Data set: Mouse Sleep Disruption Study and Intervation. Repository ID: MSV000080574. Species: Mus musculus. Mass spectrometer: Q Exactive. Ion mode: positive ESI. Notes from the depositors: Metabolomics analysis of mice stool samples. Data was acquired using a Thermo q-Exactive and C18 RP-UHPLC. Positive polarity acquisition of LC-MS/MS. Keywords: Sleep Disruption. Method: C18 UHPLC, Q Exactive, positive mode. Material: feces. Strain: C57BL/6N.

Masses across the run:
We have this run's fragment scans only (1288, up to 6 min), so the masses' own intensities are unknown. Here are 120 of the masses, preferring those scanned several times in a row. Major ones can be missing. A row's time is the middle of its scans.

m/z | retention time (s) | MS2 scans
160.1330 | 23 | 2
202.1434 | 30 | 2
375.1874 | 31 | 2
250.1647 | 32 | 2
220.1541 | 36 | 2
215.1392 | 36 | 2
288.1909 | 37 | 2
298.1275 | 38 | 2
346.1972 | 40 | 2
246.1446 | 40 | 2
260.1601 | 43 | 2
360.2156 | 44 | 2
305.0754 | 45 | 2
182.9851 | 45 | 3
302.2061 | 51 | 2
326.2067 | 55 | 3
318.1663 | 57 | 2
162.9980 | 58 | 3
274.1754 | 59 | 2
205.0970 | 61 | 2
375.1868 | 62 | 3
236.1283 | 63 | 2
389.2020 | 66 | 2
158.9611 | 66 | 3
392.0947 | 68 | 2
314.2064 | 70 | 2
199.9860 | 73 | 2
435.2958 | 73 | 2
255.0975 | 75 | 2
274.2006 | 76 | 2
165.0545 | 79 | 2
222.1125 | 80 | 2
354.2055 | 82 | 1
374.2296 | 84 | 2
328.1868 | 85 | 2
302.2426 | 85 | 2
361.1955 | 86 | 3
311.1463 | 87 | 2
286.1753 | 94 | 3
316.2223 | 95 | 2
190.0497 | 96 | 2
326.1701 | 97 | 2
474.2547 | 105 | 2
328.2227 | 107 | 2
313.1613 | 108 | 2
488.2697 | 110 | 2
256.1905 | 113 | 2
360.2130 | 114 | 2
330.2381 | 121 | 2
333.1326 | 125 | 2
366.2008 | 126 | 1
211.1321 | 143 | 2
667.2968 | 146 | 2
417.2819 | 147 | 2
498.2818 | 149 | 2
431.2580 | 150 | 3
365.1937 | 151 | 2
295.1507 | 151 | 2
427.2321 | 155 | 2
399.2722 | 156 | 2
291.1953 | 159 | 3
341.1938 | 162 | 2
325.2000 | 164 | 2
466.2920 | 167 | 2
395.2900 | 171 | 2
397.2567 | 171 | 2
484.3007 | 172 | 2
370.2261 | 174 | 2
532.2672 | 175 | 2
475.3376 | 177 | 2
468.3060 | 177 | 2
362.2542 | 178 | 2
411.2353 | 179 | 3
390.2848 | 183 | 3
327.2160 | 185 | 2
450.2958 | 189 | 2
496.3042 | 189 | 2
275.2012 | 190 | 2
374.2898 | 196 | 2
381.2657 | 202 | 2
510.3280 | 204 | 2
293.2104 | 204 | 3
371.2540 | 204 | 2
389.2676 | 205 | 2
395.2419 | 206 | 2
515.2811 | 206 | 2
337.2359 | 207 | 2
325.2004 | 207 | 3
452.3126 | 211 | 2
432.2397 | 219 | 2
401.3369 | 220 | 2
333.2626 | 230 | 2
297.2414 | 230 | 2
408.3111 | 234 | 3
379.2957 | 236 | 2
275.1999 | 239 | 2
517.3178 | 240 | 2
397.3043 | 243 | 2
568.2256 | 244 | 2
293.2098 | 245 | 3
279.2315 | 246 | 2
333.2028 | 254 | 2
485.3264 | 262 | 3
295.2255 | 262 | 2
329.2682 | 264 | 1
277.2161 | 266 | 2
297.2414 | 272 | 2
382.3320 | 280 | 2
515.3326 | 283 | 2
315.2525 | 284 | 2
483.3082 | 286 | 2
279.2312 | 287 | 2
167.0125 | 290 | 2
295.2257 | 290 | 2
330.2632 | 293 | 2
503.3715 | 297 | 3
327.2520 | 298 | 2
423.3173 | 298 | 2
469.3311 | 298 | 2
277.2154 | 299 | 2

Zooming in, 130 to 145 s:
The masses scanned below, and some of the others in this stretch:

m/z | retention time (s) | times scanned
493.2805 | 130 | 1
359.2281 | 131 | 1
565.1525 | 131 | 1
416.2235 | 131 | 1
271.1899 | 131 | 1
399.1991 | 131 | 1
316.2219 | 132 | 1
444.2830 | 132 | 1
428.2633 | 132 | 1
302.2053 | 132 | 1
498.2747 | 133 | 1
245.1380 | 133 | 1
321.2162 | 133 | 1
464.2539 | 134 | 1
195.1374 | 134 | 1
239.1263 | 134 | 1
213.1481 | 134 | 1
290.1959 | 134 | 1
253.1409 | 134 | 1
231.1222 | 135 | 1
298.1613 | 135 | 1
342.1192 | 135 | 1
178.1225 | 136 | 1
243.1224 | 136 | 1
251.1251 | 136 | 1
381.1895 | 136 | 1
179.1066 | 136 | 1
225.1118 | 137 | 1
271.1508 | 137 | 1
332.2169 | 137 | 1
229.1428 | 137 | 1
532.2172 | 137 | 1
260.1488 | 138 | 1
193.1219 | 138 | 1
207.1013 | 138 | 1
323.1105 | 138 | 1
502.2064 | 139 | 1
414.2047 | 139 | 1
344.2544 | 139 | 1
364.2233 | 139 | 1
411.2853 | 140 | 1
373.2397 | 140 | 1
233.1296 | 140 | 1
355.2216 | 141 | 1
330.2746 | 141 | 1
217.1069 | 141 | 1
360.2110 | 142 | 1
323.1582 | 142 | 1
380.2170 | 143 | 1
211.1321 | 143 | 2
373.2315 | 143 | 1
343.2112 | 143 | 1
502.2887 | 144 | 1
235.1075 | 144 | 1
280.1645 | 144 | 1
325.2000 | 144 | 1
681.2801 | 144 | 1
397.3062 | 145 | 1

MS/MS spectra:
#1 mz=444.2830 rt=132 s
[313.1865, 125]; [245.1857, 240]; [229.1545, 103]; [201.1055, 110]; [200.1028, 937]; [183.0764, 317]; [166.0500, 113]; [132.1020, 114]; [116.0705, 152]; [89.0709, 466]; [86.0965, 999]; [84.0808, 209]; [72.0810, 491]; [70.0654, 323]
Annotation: Ion C20H38N5O6+, likely [M+H]+ of C20H37N5O6; structure open.
Peaks:
- 313.1865 C14H25N4O4+
- 245.1857 C12H25N2O3+
- 229.1545 C11H21N2O3+
- 200.1028 C8H14N3O3+
- 183.0764 C8H11N2O3+
- 166.0500 C8H8NO3+
- 132.1020 C6H14NO2+
- 116.0705 C5H10NO2+
- 89.0709 C3H9N2O+
- 86.0965 C5H12N+
- 84.0808 C5H10N+
- 72.0810 C4H10N+
- 70.0654 C4H8N+

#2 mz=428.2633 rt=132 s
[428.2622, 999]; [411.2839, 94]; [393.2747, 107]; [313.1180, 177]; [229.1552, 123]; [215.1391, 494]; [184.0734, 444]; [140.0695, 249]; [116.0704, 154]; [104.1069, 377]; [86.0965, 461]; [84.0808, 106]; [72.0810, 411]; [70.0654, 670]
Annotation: Small ions: 116.0704 C5H10NO2+, 104.1069 C5H14NO+, 86.0965 C5H12N+, 84.0808 C5H10N+, 72.0810 C4H10N+, 70.0654 C4H8N+. Formula: undetermined. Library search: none.

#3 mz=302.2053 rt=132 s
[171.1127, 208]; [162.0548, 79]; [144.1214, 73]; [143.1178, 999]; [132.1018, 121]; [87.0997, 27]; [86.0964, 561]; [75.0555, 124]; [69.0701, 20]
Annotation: Ion C14H28N3O4+, likely [M+H]+ of C14H27N3O4; structure open.
Candidates for C14H27N3O4 [M+H]+, with the chance of each:
- Gly-Ile-Ile, CCC(C)C(NC(=O)C(NC(=O)CN)C(C)CC)C(=O)O 17%
- Gly-Leu-Ile, CCC(C)C(NC(=O)C(CC(C)C)NC(=O)CN)C(=O)O 5%
- Gly-Ile-Leu, CCC(C)C(NC(=O)CN)C(=O)NC(CC(C)C)C(=O)O 4%
- other 74%
Peaks:
- 171.1127 C8H15N2O2+
- 162.0548 C9H8NO2+
- 143.1178 C7H15N2O+
- 132.1018 C6H14NO2+
- 86.0964 C5H12N+
- 75.0555 C2H7N2O+

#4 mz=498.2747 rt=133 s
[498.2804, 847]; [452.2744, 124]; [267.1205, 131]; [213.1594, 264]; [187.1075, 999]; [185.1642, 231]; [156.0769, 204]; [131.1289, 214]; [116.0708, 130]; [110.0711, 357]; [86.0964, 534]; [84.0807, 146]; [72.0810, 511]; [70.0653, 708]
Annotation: Small ions: 131.1289 C5H15N4+, 116.0708 C5H10NO2+, 86.0964 C5H12N+, 84.0807 C5H10N+, 72.0810 C4H10N+, 70.0653 C4H8N+. Formula: undetermined. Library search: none.

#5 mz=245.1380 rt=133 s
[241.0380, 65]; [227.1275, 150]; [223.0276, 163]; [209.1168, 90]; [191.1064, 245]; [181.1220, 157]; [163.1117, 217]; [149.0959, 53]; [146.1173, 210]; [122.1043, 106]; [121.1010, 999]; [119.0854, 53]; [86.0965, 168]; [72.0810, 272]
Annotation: Neutral losses: H2O to 227.1275, 3 H2O to 191.1064, CH2O2 + H2O to 181.1220. Small ions: 86.0965 C5H12N+, 72.0810 C4H10N+. Candidate ion formulas, none certain: C13H17N4O+, score 0.10. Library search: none.

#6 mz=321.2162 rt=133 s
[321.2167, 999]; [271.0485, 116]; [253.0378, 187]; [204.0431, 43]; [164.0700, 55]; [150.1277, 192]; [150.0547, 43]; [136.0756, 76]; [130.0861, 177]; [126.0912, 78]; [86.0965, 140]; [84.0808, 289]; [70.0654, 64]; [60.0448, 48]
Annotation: Tentative composition C18H29N2O3+.
Peaks:
- 321.2167 C18H29N2O3+ (precursor)
- 164.0700 C9H10NO2+
- 150.1277 C10H16N+
- 150.0547 C8H8NO2+
- 136.0756 C8H10NO+
- 130.0861 C6H12NO2+
- 126.0912 C7H12NO+
- 86.0965 C5H12N+
- 84.0808 C5H10N+
- 70.0654 C4H8N+
- 60.0448 C2H6NO+

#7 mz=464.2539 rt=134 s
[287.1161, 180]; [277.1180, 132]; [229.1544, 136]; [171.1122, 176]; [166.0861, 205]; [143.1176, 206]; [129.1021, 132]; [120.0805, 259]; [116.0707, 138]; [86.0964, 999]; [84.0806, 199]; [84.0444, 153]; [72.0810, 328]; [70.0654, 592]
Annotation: Small ions: 120.0805 C8H10N+, 116.0707 C5H10NO2+, 86.0964 C5H12N+, 84.0806 C5H10N+, 84.0444 C4H6NO+, 72.0810 C4H10N+, 70.0654 C4H8N+. Candidate ion formulas, none certain: C27H34N3O4+, score 0.29. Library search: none.

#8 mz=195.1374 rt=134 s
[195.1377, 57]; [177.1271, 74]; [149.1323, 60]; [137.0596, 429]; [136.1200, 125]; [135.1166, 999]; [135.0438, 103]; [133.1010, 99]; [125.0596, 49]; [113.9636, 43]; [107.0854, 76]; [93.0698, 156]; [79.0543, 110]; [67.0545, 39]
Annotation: The ion is C12H19O2+.
Peaks:
- 195.1377 C12H19O2+ (precursor)
- 177.1271 C12H17O+
- 149.1323 C11H17+
- 137.0596 C8H9O2+
- 135.1166 C10H15+
- 133.1010 C10H13+
- 125.0596 C7H9O2+
- 107.0854 C8H11+
- 93.0698 C7H9+
- 79.0543 C6H7+

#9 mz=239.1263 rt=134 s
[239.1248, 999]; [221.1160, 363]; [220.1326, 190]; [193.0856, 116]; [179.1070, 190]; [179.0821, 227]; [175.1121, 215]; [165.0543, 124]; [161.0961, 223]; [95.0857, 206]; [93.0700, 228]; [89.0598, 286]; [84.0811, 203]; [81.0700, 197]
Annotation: Neutral losses: H2O to 221.1160, C2H6O to 193.0856, C6H10O4 to 93.0700. Small ions: 95.0857 C7H11+, 93.0700 C7H9+, 89.0598 C4H9O2+, 84.0811 C5H10N+, 81.0700 C6H9+. Formula: undetermined. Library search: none.

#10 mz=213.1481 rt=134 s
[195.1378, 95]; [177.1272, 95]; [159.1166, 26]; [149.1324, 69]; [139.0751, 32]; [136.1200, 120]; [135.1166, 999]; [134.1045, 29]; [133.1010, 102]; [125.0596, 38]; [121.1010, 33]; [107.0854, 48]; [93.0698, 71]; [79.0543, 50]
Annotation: The ion is C12H21O3+.
Peaks:
- 195.1378 C12H19O2+
- 177.1272 C12H17O+
- 149.1324 C11H17+
- 135.1166 C10H15+
- 133.1010 C10H13+
- 107.0854 C8H11+
- 93.0698 C7H9+
- 79.0543 C6H7+

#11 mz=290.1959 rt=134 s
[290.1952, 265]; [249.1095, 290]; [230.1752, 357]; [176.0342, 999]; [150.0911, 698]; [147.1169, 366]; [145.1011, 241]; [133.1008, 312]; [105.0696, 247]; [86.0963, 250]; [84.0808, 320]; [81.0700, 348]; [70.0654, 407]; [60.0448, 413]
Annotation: Tentative composition C14H28NO5+. Another ion of the same compound would help confirm this.
Peaks:
- 290.1952 C14H28NO5+ (precursor)
- 230.1752 C12H24NO3+
- 150.0911 C9H12NO+
- 147.1169 C11H15+
- 145.1011 C11H13+
- 133.1008 C10H13+
- 105.0696 C8H9+
- 86.0963 C5H12N+
- 84.0808 C5H10N+
- 81.0700 C6H9+
- 70.0654 C4H8N+
- 60.0448 C2H6NO+

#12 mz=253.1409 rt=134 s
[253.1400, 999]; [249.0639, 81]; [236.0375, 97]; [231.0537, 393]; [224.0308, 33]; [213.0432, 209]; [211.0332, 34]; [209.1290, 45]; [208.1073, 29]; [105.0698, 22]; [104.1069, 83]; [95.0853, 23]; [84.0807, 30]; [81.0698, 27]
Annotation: Tentative composition C12H22NaO4+. Another ion of the same compound would help confirm this.

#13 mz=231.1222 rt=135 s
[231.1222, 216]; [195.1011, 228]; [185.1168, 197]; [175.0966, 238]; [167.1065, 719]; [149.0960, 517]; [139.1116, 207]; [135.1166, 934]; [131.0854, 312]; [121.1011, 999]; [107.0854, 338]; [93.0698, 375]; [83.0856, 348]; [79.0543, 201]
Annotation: Ion C11H19O5+, likely [M+H]+ of C11H18O5; structure open.
Peaks:
- 231.1222 C11H19O5+ (precursor)
- 195.1011 C11H15O3+
- 185.1168 C10H17O3+
- 175.0966 C8H15O4+
- 167.1065 C10H15O2+
- 149.0960 C10H13O+
- 139.1116 C9H15O+
- 135.1166 C10H15+
- 131.0854 C10H11+
- 107.0854 C8H11+
- 93.0698 C7H9+
- 83.0856 C6H11+
- 79.0543 C6H7+

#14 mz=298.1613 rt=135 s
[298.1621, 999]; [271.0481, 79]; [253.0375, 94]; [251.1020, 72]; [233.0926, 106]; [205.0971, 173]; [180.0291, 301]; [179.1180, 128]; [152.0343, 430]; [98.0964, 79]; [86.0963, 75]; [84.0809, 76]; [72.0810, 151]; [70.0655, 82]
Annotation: Small ions: 98.0964 C6H12N+, 86.0963 C5H12N+, 84.0809 C5H10N+, 72.0810 C4H10N+, 70.0655 C4H8N+. Formula: undetermined. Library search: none.

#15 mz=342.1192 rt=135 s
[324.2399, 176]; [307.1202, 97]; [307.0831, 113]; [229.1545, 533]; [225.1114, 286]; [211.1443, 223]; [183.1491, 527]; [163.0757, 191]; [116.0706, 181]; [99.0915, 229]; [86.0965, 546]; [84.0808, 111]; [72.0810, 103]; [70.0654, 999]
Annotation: Tentative composition C12H24NO8S+.
Peaks:
- 307.0831 C12H19O7S+
- 163.0757 C10H11O2+

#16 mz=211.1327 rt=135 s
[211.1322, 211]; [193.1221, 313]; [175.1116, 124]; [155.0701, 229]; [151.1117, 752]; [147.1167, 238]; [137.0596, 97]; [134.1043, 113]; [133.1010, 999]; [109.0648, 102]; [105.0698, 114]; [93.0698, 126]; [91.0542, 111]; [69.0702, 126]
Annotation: Jasmonic acid, C12H18O3, [M+H]+, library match (level 2). SMILES CCC=CCC1C(=O)CCC1CC(=O)O.
Peaks:
- 211.1322 C12H19O3+ (precursor)
- 193.1221 C12H17O2+
- 175.1116 C12H15O+
- 155.0701 C8H11O3+
- 151.1117 C10H15O+
- 147.1167 C11H15+
- 137.0596 C8H9O2+
- 133.1010 C10H13+
- 109.0648 C7H9O+
- 105.0698 C8H9+
- 93.0698 C7H9+
- 91.0542 C7H7+
- 69.0702 C5H9+

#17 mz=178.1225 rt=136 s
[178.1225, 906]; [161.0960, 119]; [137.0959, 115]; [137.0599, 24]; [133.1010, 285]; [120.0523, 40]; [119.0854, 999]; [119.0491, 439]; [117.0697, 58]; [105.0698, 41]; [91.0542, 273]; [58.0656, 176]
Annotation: The ion is C11H16NO+.
Candidates for C11H16NO [M]+, with the chance of each:
- (3-formylphenyl)methyl-trimethylazanium, C[N+](C)(C)Cc1cccc(C=O)c1 8%
- (2-formylphenyl)methyl-trimethylazanium, C[N+](C)(C)Cc1ccccc1C=O 5%
- other 87%
Peaks:
- 178.1225 C11H16NO+ (precursor)
- 161.0960 C11H13O+
- 137.0959 C9H13O+
- 133.1010 C10H13+
- 119.0854 C9H11+
- 119.0491 C8H7O+
- 117.0697 C9H9+
- 105.0698 C8H9+
- 91.0542 C7H7+
- 58.0656 C3H8N+

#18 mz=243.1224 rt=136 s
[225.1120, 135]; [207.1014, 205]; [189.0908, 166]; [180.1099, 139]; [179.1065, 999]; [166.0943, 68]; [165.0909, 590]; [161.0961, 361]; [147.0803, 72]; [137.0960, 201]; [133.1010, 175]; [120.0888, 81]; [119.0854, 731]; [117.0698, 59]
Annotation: The ion is C12H19O5+.
Peaks:
- 225.1120 C12H17O4+
- 207.1014 C12H15O3+
- 189.0908 C12H13O2+
- 179.1065 C11H15O2+
- 165.0909 C10H13O2+
- 161.0961 C11H13O+
- 147.0803 C10H11O+
- 137.0960 C9H13O+
- 133.1010 C10H13+
- 119.0854 C9H11+
- 117.0698 C9H9+

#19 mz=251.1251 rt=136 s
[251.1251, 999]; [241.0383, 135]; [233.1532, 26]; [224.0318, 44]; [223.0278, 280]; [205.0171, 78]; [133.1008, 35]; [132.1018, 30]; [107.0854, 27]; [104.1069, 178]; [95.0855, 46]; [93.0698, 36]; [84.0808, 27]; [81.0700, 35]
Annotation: Ion C12H20NaO4+, likely [M+Na]+ of C12H20O4; structure open.

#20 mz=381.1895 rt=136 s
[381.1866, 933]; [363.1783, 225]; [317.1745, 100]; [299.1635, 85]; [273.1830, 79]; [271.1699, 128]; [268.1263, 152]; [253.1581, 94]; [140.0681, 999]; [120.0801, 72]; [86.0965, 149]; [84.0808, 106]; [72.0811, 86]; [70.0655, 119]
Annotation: Neutral losses: H2O to 363.1783, CH2O2 + H2O to 317.1745. Small ions: 86.0965 C5H12N+, 84.0808 C5H10N+, 72.0811 C4H10N+, 70.0655 C4H8N+. Formula: undetermined. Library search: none.

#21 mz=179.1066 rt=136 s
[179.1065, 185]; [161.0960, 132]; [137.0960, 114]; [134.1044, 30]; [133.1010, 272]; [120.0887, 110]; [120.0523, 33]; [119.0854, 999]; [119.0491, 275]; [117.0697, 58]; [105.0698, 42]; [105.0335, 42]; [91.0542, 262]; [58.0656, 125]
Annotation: Ion C11H15O2+, likely [M+H]+ of C11H14O2; structure open.
Peaks:
- 179.1065 C11H15O2+ (precursor)
- 161.0960 C11H13O+
- 137.0960 C9H13O+
- 133.1010 C10H13+
- 119.0854 C9H11+
- 119.0491 C8H7O+
- 117.0697 C9H9+
- 105.0698 C8H9+
- 105.0335 C7H5O+
- 91.0542 C7H7+

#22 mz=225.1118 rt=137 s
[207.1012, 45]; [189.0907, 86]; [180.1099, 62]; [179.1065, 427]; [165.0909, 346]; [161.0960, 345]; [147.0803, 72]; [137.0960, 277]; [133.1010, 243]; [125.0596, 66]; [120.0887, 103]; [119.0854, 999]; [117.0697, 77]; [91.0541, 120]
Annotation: The ion is C12H17O4+.
Peaks:
- 207.1012 C12H15O3+
- 189.0907 C12H13O2+
- 179.1065 C11H15O2+
- 165.0909 C10H13O2+
- 161.0960 C11H13O+
- 147.0803 C10H11O+
- 137.0960 C9H13O+
- 133.1010 C10H13+
- 125.0596 C7H9O2+
- 119.0854 C9H11+
- 117.0697 C9H9+
- 91.0541 C7H7+

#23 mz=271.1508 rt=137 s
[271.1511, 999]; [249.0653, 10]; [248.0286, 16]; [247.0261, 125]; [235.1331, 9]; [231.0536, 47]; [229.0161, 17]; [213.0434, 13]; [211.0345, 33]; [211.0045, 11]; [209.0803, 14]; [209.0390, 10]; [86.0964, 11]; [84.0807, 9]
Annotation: The ion is C12H24NaO5+. Another ion of the same compound would help confirm this.

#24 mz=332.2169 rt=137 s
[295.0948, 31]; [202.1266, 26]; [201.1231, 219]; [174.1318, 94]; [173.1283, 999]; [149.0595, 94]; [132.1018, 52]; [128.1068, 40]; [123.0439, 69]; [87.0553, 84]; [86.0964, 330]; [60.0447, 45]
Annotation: Ion C15H30N3O5+, likely [M+H]+ of C15H29N3O5; structure open. Likely class: Carboxylic acids and derivatives.
Candidates for C15H29N3O5 [M+H]+, with the chance of each:
- Ser-Ile-Ile, CCC(C)C(NC(=O)C(NC(=O)C(N)CO)C(C)CC)C(=O)O 16%
- Ser-Ile-Leu, CCC(C)C(NC(=O)C(N)CO)C(=O)NC(CC(C)C)C(=O)O 10%
- Ser-Leu-Leu, CC(C)CC(NC(=O)C(CC(C)C)NC(=O)C(N)CO)C(=O)O 4%
- Ser-Leu-Ile, CCC(C)C(NC(=O)C(CC(C)C)NC(=O)C(N)CO)C(=O)O 4%
- other 66%
Peaks:
- 201.1231 C9H17N2O3+
- 173.1283 C8H17N2O2+
- 149.0595 C9H9O2+
- 132.1018 C6H14NO2+
- 123.0439 C7H7O2+
- 87.0553 C3H7N2O+
- 86.0964 C5H12N+
- 60.0447 C2H6NO+

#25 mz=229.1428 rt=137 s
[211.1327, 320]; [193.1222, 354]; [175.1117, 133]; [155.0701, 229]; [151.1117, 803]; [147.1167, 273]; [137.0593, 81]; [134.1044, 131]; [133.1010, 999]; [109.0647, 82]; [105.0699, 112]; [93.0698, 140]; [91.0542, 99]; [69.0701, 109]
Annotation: Comes out with scan 19, and together they fit one molecule, C12H20O4, as [M+Na]+ there and [M+H]+ here. The ion is then C12H21O4+.
Candidates for C12H20O4 [M+H]+, with the chance of each:
- 11-hydroxy-9,10-dihydrojasmonic acid, CC(O)CCCC1C(=O)CCC1CC(=O)O 9%
- 12-hydroxy-9,10-dihydrojasmonic acid, O=C(O)CC1CCC(=O)C1CCCCCO 6%
- CCC(O)CCC1C(=O)CCC1CC(=O)O (in silico) 3%
- other 82%
Peaks:
- 211.1327 C12H19O3+
- 193.1222 C12H17O2+
- 175.1117 C12H15O+
- 155.0701 C8H11O3+
- 151.1117 C10H15O+
- 147.1167 C11H15+
- 133.1010 C10H13+
- 109.0647 C7H9O+
- 105.0699 C8H9+
- 93.0698 C7H9+
- 91.0542 C7H7+
- 69.0701 C5H9+

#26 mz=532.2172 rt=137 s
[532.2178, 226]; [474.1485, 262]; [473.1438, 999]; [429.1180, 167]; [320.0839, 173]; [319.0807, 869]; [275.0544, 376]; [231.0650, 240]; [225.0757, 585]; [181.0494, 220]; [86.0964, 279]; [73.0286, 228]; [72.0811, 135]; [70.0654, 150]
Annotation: Tentative composition C27H34NO10+.
Peaks:
- 532.2178 C27H34NO10+ (precursor)
- 473.1438 C24H25O10+
- 429.1180 C22H21O9+
- 319.0807 C16H15O7+
- 275.0544 C14H11O6+
- 231.0650 C13H11O4+
- 225.0757 C11H13O5+
- 181.0494 C9H9O4+
- 86.0964 C5H12N+
- 73.0286 C3H5O2+
- 72.0811 C4H10N+
- 70.0654 C4H8N+

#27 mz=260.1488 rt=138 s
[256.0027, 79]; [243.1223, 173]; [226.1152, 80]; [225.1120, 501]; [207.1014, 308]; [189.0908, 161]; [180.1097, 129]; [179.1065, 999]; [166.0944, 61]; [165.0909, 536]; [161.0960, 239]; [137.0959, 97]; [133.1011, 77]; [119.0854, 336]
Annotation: Ion C12H22NO5+, likely [M+NH4]+ of C12H18O5; structure open.
Peaks:
- 243.1223 C12H19O5+
- 225.1120 C12H17O4+
- 207.1014 C12H15O3+
- 189.0908 C12H13O2+
- 179.1065 C11H15O2+
- 165.0909 C10H13O2+
- 161.0960 C11H13O+
- 137.0959 C9H13O+
- 133.1011 C10H13+
- 119.0854 C9H11+

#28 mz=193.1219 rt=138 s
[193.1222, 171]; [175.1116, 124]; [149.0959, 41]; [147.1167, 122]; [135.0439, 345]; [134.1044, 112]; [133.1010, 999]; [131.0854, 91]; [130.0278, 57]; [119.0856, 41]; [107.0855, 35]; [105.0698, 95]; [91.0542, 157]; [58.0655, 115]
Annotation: Comes out with scan 16, and together they fit one molecule, C12H18O3, as [M+H]+ there and [M+H-H2O]+ here. The ion is then C12H17O2+.
Peaks:
- 193.1222 C12H17O2+ (precursor)
- 175.1116 C12H15O+
- 149.0959 C10H13O+
- 147.1167 C11H15+
- 135.0439 C8H7O2+
- 133.1010 C10H13+
- 131.0854 C10H11+
- 119.0856 C9H11+
- 105.0698 C8H9+
- 91.0542 C7H7+

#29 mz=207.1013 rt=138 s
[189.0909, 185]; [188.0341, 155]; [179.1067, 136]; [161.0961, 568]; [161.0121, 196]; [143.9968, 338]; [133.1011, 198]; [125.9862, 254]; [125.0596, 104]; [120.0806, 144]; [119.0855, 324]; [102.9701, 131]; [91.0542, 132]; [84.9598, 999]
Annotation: Appears at about the same time as scan 27, and the two masses fit one molecule, C12H18O5, as [M+NH4]+ there and [M+H-2H2O]+ here. Going by this scan only: Neutral losses: H2O to 189.0909, CO to 179.1067, CH2O2 to 161.0961, C2H2O3 to 133.1011. Small ions: 133.1011 C10H13+, 119.0855 C9H11+, 91.0542 C7H7+. Formula: undetermined. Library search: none.

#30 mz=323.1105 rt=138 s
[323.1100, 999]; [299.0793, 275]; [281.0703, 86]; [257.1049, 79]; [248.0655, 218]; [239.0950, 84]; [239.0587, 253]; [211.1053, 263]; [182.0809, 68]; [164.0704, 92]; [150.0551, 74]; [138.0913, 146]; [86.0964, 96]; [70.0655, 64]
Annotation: Small ions: 86.0964 C5H12N+, 70.0655 C4H8N+. Formula: undetermined. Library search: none.

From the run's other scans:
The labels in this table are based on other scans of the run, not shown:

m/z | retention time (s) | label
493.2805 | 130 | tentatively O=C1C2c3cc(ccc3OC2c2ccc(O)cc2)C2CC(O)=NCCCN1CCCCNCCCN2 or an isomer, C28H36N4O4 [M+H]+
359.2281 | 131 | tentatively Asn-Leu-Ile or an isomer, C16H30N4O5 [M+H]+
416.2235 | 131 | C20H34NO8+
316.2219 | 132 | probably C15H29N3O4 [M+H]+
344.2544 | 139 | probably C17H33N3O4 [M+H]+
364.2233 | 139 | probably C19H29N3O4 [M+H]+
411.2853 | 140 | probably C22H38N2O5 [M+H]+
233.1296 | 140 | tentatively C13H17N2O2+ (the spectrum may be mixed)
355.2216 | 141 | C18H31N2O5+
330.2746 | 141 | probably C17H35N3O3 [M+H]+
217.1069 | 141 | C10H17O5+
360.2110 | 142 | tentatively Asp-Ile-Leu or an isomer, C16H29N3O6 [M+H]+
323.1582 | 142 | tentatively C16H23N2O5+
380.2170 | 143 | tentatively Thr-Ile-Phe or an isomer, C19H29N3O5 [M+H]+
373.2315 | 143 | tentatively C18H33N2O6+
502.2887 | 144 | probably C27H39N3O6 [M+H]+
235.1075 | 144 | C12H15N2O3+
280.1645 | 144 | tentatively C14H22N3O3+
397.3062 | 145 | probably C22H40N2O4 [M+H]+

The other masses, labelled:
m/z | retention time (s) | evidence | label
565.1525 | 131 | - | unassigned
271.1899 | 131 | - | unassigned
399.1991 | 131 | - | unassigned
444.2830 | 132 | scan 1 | probably C20H37N5O6 [M+H]+
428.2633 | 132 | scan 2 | unassigned
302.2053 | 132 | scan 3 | probably C14H27N3O4 [M+H]+
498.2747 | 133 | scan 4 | unassigned
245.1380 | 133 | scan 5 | unassigned
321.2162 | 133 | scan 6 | tentatively C18H29N2O3+
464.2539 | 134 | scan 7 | unassigned
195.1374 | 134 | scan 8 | C12H19O2+
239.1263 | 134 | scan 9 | unassigned
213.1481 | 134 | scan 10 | C12H21O3+
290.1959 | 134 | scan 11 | tentatively C14H28NO5+
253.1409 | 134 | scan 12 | tentatively C12H22NaO4+
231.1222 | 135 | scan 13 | probably C11H18O5 [M+H]+
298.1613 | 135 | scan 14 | unassigned
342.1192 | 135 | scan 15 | tentatively C12H24NO8S+
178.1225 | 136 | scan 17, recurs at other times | C11H16NO+ (perhaps background, or a peak's tail)
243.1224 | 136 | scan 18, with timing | probably [M+H]+ of the molecule that gives 260.1488 (C12H18O5)
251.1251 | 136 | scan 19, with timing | probably [M+Na]+ of the molecule that gives 229.1428 (C12H20O4)
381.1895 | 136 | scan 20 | unassigned
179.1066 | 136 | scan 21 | probably C11H14O2 [M+H]+
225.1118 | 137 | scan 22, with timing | probably [M+H-H2O]+ of the molecule that gives 260.1488 (C12H18O5)
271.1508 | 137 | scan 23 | probably C12H24NaO5+
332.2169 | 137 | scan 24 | probably C15H29N3O5 [M+H]+
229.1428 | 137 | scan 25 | probably C12H20O4 [M+H]+
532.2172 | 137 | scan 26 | tentatively C27H34NO10+
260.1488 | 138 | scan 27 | probably C12H18O5 [M+NH4]+
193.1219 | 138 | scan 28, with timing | probably [M+H-H2O]+ of the molecule that gives 211.1321 (putatively Jasmonic acid)
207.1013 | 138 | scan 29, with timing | probably [M+H-2H2O]+ of the molecule that gives 260.1488 (C12H18O5)
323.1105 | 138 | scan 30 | unassigned
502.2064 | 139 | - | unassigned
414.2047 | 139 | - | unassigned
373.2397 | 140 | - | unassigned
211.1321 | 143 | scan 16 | putatively Jasmonic acid, C12H18O3 [M+H]+
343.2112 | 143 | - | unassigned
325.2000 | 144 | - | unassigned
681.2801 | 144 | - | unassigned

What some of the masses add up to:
- At 137 s, 2 masses probably come from one molecule, C12H20O4: 229.1428 [M+H]+ and 251.1251 [M+Na]+.
- At 138 s, 4 masses probably come from one molecule, C12H18O5: 260.1488 [M+NH4]+, 243.1224 [M+H]+, 225.1118 [M+H-H2O]+ and 207.1013 [M+H-2H2O]+.
- At 143 s, 2 masses probably come from one molecule, putatively Jasmonic acid (C12H18O3): 211.1321 [M+H]+ and 193.1219 [M+H-H2O]+.